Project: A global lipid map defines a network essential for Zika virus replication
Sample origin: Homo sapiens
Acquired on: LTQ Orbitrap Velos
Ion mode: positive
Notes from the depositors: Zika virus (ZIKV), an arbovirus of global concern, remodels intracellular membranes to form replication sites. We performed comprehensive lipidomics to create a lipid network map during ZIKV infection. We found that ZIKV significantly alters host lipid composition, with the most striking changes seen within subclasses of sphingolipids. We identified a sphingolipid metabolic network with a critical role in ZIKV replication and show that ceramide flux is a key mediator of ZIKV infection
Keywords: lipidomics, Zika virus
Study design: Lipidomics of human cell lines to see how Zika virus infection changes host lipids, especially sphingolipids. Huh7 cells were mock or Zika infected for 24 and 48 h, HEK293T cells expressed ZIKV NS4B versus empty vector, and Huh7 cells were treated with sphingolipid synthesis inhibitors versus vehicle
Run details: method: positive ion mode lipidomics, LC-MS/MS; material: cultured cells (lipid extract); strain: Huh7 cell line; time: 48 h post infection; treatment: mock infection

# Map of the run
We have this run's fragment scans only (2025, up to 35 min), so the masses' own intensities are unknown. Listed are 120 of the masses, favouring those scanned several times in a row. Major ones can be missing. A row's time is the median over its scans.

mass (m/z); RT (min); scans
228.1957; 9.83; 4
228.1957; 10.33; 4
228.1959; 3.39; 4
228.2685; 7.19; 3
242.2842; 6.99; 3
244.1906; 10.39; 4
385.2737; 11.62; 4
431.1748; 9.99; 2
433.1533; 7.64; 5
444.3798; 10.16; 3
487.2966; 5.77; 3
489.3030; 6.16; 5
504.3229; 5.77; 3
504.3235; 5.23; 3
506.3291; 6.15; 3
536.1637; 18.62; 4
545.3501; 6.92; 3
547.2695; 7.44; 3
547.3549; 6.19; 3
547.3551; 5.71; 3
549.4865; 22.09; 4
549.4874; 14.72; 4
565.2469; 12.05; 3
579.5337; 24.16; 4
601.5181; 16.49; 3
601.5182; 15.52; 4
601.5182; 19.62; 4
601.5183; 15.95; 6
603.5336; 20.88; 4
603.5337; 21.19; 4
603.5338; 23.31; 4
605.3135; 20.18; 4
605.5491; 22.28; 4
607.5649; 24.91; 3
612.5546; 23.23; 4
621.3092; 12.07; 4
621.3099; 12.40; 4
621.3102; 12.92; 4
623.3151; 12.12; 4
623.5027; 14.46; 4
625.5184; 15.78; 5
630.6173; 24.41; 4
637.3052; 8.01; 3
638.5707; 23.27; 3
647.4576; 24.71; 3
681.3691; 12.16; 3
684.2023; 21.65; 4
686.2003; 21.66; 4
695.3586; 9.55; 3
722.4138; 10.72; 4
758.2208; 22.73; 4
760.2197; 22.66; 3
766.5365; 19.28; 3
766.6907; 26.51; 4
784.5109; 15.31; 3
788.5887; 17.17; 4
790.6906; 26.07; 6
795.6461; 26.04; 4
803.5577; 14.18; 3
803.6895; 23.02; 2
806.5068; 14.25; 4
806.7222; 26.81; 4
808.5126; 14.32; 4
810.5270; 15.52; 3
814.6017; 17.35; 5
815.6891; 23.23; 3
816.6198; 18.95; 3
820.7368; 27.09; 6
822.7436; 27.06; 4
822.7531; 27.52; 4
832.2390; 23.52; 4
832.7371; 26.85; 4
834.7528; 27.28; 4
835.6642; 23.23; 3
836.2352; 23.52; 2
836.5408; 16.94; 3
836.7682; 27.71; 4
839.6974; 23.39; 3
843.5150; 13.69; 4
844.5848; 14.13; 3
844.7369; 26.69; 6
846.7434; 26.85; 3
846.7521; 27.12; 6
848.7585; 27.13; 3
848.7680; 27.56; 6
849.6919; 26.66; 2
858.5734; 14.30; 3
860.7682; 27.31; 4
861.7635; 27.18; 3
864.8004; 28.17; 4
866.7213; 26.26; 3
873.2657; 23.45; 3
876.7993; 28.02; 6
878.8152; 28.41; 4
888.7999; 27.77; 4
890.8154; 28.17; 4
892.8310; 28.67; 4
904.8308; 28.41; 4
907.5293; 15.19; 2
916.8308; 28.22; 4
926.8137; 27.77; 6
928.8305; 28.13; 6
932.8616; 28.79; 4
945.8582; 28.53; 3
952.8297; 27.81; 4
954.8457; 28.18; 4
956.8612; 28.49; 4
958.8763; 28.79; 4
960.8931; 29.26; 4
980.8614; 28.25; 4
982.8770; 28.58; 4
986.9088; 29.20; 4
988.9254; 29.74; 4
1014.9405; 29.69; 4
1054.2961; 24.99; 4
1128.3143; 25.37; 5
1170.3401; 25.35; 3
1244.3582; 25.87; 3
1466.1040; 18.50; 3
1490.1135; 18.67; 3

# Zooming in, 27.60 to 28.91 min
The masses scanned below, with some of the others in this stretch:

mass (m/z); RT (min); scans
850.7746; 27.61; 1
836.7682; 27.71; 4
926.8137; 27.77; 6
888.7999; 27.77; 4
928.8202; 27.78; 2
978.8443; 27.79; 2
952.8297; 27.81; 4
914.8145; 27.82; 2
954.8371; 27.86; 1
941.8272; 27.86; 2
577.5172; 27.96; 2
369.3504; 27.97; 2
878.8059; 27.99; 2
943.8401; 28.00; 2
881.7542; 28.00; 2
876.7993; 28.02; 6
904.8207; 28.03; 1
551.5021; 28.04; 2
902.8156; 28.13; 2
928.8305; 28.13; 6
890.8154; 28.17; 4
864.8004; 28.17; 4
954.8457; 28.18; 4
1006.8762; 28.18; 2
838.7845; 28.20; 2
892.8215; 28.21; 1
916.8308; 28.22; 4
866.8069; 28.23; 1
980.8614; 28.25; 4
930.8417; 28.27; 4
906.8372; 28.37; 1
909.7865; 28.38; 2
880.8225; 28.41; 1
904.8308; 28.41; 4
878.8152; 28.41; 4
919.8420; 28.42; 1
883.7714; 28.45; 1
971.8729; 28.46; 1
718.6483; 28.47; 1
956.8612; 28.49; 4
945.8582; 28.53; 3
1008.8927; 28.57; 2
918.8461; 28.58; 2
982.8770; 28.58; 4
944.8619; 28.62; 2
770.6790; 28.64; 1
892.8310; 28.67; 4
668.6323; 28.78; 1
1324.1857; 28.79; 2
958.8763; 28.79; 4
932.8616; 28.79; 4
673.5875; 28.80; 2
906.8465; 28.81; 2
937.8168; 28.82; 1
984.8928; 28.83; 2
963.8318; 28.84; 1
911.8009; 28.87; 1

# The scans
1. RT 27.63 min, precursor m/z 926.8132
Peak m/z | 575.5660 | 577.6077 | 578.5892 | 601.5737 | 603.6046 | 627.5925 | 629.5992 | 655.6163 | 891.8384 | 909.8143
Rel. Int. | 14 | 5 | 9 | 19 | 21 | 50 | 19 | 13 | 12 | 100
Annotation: Ion formula C59H108NO6+; adduct and structure open. Likely class: Glycerolipids. A better scan would help confirm this.
Fragment ions:
  909.8143 = C59H107NO5+•
  627.5925 = C39H79O5+
  603.6046 = C41H79O2+
  601.5737 = C37H77O5+
  578.5892 = C38H76NO2+

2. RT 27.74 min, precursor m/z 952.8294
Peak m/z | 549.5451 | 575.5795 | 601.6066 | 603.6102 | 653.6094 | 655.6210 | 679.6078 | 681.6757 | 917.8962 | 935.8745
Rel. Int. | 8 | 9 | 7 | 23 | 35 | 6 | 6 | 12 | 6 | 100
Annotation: Ion formula probably C61H110NO6+. A better scan would help confirm this. Some main peaks are unassigned, so the spectrum may be mixed.

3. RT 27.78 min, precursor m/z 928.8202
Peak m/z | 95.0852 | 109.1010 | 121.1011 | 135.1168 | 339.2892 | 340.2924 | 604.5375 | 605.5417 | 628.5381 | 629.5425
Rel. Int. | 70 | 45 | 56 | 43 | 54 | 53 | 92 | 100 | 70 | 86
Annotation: Ion formula probably C59H108NO6+. The selected precursor is its M+2 isotope peak.

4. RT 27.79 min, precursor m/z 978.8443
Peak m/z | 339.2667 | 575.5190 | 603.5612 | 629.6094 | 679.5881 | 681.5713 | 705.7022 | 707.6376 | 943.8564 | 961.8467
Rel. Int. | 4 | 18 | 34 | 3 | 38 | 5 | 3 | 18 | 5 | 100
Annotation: Ion formula C63H112NO6+; adduct and structure open. A better scan would help confirm this.
Fragment ions:
  961.8467 = C63H111NO5+•
  679.5881 = C42H79O6+
  603.5612 = C39H73NO3+•
  575.5190 = C41H67O+

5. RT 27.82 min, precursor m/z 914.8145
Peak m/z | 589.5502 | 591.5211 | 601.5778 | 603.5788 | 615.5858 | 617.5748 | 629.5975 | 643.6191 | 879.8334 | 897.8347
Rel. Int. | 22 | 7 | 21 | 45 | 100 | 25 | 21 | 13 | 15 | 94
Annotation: Ion formula probably C58H108NO6+.

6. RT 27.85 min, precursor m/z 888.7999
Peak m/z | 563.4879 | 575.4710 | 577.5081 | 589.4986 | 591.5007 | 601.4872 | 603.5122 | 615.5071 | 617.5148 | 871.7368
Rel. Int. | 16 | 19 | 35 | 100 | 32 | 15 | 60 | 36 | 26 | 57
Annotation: Ion formula probably C56H106NO6+. Some main peaks are unassigned, so the spectrum may be mixed.

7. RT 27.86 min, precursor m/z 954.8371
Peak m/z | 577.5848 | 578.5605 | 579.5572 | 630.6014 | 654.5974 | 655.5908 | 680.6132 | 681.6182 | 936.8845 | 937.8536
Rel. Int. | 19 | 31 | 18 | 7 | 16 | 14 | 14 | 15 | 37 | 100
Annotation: Ion formula C61H110NO6+; adduct and structure open. The selected precursor is its M+2 isotope peak.

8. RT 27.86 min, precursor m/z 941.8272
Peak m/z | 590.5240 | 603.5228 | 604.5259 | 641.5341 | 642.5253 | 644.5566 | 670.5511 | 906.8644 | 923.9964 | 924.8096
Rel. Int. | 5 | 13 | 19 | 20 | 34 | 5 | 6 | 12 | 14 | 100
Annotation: Ion formula C59H109N2O6+; adduct and structure open. Another ion of the same compound would help confirm this.

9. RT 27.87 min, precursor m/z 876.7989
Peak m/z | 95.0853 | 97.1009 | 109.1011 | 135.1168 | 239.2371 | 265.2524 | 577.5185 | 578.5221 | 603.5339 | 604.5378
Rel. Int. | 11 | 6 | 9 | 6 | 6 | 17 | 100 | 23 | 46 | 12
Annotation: Level 3: TG 52:2 | C55H102O6 | [M+NH4]+.
Fragment ions:
  603.5339 = C39H71O4+
  577.5185 = C37H69O4+
  265.2524 = C18H33O+
  239.2371 = C16H31O+
  135.1168 = C10H15+
  109.1011 = C8H13+
  97.1009 = C7H13+
  95.0853 = C7H11+

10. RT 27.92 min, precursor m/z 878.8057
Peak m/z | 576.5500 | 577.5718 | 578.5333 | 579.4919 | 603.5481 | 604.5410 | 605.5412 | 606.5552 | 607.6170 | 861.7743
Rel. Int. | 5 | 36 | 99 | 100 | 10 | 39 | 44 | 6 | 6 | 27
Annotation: Ion formula C55H106NO6+; adduct and structure open. The selected precursor is its M+2 isotope peak.

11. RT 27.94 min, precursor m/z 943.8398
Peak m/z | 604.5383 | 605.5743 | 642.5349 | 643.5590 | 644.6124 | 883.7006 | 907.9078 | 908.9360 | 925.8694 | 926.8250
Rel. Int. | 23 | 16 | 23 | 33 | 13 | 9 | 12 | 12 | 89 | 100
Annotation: Ion formula probably C59H111N2O6+. Another ion of the same compound would help confirm this.

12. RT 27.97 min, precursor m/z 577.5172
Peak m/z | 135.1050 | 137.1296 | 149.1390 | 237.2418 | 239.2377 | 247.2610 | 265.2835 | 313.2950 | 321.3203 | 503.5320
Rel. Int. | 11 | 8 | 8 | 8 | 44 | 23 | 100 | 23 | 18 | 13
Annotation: Ion formula C37H69O4+; adduct and structure open. A better scan would help confirm this.

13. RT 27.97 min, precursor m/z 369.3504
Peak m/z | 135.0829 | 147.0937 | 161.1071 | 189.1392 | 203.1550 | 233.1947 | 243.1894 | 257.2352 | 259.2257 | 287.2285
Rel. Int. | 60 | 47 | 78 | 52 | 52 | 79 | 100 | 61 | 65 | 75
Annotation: Ion formula C27H45+; adduct and structure open. A better scan would help confirm this. Some main peaks are unassigned, so the spectrum may be mixed.

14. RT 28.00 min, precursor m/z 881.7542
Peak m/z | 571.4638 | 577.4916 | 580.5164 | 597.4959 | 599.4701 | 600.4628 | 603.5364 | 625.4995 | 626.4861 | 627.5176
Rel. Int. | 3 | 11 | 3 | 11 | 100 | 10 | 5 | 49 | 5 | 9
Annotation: Comes out with scan 9, and the two masses fit one molecule, C55H102O6, as [M+NH4]+ there and [M+Na]+ here. The ion is then C55H102NaO6+.

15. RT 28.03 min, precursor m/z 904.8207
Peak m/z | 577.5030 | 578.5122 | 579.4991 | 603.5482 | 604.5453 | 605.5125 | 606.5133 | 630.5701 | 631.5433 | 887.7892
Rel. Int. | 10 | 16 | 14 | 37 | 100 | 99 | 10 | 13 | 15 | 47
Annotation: Ion formula probably C57H108NO6+. The selected precursor is its M+2 isotope peak.

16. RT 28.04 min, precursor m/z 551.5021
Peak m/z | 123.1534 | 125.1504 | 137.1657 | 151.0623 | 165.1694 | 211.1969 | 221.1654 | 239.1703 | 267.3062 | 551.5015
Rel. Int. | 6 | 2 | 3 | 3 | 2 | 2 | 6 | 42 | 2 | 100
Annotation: Ion formula C35H67O4+; adduct and structure open. A better scan would help confirm this.

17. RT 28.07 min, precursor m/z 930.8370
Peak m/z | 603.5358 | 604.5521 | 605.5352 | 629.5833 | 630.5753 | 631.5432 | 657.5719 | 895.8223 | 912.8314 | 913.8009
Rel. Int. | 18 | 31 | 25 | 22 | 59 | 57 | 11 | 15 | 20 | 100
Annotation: Ion formula probably C59H110NO6+. The selected precursor is its M+2 isotope peak.

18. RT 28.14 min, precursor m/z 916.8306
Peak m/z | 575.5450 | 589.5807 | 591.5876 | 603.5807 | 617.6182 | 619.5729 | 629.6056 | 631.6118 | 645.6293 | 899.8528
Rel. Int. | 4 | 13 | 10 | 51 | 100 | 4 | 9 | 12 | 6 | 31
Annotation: Ion formula probably C58H110NO6+. A better scan would help confirm this.

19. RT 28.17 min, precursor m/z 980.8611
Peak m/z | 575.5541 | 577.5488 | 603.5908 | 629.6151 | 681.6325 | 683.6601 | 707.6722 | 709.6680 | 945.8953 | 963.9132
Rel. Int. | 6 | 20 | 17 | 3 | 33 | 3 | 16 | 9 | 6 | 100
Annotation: Ion formula probably C63H114NO6+. Some main peaks are unassigned, so the spectrum may be mixed.

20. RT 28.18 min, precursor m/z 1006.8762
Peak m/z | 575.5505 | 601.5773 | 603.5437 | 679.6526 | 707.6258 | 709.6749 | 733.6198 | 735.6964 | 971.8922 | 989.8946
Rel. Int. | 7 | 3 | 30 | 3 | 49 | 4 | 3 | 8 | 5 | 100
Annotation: Ion formula C65H116NO6+; adduct and structure open. A better scan would help confirm this. Some main peaks are unassigned, so the spectrum may be mixed.

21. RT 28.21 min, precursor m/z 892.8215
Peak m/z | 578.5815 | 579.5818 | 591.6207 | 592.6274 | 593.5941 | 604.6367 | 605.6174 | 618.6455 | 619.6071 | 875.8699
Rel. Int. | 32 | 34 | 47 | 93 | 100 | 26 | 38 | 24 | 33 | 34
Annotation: Ion formula C56H108NO6+; adduct and structure open. The selected precursor is its M+2 isotope peak.

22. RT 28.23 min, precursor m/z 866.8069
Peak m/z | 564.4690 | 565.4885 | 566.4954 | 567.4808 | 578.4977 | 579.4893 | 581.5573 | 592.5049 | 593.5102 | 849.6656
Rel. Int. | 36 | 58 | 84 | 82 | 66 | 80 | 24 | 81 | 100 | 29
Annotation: Ion formula probably C54H106NO6+. The selected precursor is its M+2 isotope peak.

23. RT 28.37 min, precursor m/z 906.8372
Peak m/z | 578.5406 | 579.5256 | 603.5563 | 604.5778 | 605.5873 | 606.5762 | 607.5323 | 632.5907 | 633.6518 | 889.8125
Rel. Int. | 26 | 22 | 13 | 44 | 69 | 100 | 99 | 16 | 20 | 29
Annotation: Ion formula C57H110NO6+; adduct and structure open. The selected precursor is its M+2 isotope peak.

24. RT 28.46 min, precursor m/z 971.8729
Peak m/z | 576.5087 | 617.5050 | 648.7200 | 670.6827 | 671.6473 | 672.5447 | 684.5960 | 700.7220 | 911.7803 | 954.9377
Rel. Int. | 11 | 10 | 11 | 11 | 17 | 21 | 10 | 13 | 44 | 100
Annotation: Ion formula C61H115N2O6+; adduct and structure open. Another ion of the same compound would help confirm this.

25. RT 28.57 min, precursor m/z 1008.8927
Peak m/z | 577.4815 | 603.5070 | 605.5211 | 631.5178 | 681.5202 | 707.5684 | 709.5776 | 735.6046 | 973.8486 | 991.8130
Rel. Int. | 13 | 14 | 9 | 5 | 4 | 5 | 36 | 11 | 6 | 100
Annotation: Ion formula probably C65H118NO6+. A better scan would help confirm this. Some main peaks are unassigned, so the spectrum may be mixed.

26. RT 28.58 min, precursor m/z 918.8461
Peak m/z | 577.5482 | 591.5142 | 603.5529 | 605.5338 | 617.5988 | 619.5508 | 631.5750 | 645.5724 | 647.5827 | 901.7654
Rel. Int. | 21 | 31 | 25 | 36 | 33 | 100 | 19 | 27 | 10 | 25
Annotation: Ion formula C58H112NO6+; adduct and structure open.

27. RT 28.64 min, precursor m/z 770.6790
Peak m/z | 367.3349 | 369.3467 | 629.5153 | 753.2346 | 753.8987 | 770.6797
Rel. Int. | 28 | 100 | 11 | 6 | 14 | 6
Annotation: Ion formula probably C53H88NO2+. Some main peaks are unassigned, so the spectrum may be mixed.

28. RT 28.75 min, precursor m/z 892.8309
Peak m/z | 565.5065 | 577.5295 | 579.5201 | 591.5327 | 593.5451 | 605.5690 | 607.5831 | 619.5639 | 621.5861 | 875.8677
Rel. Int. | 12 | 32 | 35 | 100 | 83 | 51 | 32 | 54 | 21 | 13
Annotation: Ion formula C56H110NO6+; adduct and structure open. A better scan would help confirm this.

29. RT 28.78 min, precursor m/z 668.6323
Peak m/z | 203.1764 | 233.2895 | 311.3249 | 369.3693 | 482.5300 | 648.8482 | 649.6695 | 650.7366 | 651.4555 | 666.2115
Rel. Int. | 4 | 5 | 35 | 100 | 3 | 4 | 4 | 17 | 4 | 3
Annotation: Ion formula C45H82NO2+; adduct and structure open. A better scan would help confirm this.

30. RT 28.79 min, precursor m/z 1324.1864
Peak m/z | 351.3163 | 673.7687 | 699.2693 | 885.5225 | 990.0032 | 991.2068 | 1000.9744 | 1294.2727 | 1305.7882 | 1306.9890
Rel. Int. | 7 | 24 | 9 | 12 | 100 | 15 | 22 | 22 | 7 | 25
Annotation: Probably CE 18:1, C45H78O2, as [2M+Na]+. Another ion of the same compound would help confirm this.
Fragment ions:
  1000.9744 = C73H124+•
  990.0032 = C69H129O2+

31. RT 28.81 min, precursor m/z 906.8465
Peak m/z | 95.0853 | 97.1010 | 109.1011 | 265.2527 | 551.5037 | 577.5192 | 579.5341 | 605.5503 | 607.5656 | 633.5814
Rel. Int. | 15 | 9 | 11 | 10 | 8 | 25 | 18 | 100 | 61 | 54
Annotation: triacylglycerol; TG 54:1; C57H108O6; [M+NH4]+.
Fragment ions:
  633.5814 = C41H77O4+
  607.5656 = C39H75O4+
  605.5503 = C39H73O4+
  579.5341 = C37H71O4+
  577.5192 = C37H69O4+
  551.5037 = C35H67O4+
  265.2527 = C18H33O+
  109.1011 = C8H13+
  97.1010 = C7H13+
  95.0853 = C7H11+

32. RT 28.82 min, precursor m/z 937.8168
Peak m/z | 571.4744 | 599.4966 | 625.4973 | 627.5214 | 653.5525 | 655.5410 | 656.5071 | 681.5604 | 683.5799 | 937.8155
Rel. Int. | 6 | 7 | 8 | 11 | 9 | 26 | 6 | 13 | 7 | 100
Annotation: Ion formula C59H110NaO6+; adduct and structure open. Another ion of the same compound would help confirm this.

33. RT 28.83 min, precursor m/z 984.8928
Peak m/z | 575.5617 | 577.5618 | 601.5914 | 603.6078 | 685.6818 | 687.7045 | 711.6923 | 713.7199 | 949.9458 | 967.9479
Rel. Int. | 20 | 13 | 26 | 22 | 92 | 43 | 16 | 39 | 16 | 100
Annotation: Ion formula probably C63H118NO6+.
Fragment ions:
  713.7199 = C49H93O2+
  711.6923 = C48H89NO2+•
  687.7045 = C47H91O2+
  685.6818 = C47H89O2+
  603.6078 = C41H79O2+
  601.5914 = C41H77O2+

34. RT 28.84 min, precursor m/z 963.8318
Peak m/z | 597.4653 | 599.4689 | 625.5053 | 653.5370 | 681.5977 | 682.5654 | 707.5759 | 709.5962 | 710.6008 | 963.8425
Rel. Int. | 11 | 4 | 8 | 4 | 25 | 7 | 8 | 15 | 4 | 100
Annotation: Ion formula probably C63H111O6+. Another ion of the same compound would help confirm this.

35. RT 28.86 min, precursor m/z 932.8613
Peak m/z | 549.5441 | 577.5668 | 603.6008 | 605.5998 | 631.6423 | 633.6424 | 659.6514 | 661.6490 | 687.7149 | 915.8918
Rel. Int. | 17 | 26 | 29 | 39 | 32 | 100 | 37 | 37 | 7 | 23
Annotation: Ion formula probably C59H114NO6+.

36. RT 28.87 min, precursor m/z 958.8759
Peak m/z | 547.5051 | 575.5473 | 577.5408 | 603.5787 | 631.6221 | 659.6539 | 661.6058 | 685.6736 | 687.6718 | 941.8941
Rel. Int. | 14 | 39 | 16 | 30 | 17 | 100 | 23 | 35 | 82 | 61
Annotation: Ion formula probably C61H116NO6+.

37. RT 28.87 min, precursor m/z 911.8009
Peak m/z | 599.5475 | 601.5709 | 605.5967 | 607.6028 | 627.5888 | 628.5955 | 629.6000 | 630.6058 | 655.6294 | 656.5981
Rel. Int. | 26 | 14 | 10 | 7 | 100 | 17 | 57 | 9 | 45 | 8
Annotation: Elutes with scan 31, and the two masses fit one molecule, C57H108O6, as [M+NH4]+ there and [M+Na]+ here. The ion is then C57H108NaO6+.

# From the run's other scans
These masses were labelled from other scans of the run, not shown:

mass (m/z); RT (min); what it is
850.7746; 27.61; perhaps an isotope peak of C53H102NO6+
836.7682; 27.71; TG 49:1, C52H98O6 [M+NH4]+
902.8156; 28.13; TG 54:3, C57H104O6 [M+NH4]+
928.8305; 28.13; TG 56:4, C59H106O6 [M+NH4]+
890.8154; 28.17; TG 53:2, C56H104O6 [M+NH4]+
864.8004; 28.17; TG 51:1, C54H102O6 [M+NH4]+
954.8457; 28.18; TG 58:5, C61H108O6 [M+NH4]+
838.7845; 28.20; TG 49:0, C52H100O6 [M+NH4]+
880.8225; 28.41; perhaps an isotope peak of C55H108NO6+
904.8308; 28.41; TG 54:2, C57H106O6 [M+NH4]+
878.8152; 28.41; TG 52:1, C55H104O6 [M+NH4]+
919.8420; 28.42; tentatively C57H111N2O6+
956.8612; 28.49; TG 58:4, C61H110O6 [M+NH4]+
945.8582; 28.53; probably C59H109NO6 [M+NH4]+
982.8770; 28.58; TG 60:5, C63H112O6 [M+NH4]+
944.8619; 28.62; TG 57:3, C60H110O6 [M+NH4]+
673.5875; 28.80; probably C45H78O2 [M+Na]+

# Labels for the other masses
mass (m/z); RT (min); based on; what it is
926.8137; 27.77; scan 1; probably C59H108NO6+
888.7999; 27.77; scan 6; tentatively C56H106NO6+ (the spectrum may be mixed)
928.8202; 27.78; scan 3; perhaps an isotope peak of C59H108NO6+
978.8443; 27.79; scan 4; probably C63H112NO6+
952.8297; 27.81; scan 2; tentatively C61H110NO6+ (the spectrum may be mixed)
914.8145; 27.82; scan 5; tentatively C58H108NO6+
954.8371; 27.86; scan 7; perhaps an isotope peak of C61H110NO6+
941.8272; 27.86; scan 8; probably C59H109N2O6+
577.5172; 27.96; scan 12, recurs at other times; probably C37H69O4+ (perhaps background, or a peak's tail)
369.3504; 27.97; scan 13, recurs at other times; probably C27H45+ (the spectrum may be mixed) (perhaps background, or a peak's tail)
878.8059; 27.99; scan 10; perhaps an isotope peak of C55H106NO6+
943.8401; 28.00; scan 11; tentatively C59H111N2O6+
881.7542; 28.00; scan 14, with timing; probably [M+Na]+ of the molecule that gives 876.7993 (TG 52:2)
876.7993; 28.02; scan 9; TG 52:2, C55H102O6 [M+NH4]+
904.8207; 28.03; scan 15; perhaps an isotope peak of C57H108NO6+
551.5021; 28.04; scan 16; probably C35H67O4+
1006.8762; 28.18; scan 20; probably C65H116NO6+ (the spectrum may be mixed)
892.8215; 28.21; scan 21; perhaps an isotope peak of C56H108NO6+
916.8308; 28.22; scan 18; tentatively C58H110NO6+
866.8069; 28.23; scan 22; perhaps an isotope peak of C54H106NO6+
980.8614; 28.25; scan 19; tentatively C63H114NO6+ (the spectrum may be mixed)
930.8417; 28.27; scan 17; perhaps an isotope peak of C59H110NO6+
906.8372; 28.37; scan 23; perhaps an isotope peak of C57H110NO6+
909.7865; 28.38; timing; probably [M+Na]+ of the molecule that gives 904.8308 (TG 54:2)
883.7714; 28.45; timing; probably [M+Na]+ of the molecule that gives 878.8152 (TG 52:1)
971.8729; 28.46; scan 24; probably C61H115N2O6+
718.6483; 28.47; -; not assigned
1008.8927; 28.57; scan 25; tentatively C65H118NO6+ (the spectrum may be mixed)
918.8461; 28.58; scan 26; probably C58H112NO6+
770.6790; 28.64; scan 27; tentatively C53H88NO2+ (the spectrum may be mixed)
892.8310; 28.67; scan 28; probably C56H110NO6+
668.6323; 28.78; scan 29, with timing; probably [M+NH4]+ of the molecule that gives 673.5875 (C45H78O2)
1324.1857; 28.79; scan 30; likely CE 18:1, C45H78O2 [2M+Na]+
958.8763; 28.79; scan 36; tentatively C61H116NO6+
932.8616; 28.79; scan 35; tentatively C59H114NO6+
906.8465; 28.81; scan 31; TG 54:1, C57H108O6 [M+NH4]+
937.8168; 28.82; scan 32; probably C59H110NaO6+
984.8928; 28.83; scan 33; tentatively C63H118NO6+
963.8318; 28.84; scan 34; tentatively C63H111O6+
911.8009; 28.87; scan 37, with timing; probably [M+Na]+ of the molecule that gives 906.8465 (TG 54:1)

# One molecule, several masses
- At 28.02 min, 2 masses probably come from one molecule, TG 52:2 (C55H102O6): 876.7993 [M+NH4]+ and 881.7542 [M+Na]+.
- At 28.41 min, 2 masses probably come from one molecule, TG 54:2 (C57H106O6): 904.8308 [M+NH4]+ and 909.7865 [M+Na]+.
- At 28.41 min, 2 masses probably come from one molecule, TG 52:1 (C55H104O6): 878.8152 [M+NH4]+ and 883.7714 [M+Na]+.
- At 28.80 min, 2 masses probably come from one molecule, C45H78O2: 673.5875 [M+Na]+ and 668.6323 [M+NH4]+.
- At 28.81 min, 2 masses probably come from one molecule, TG 54:1 (C57H108O6): 906.8465 [M+NH4]+ and 911.8009 [M+Na]+.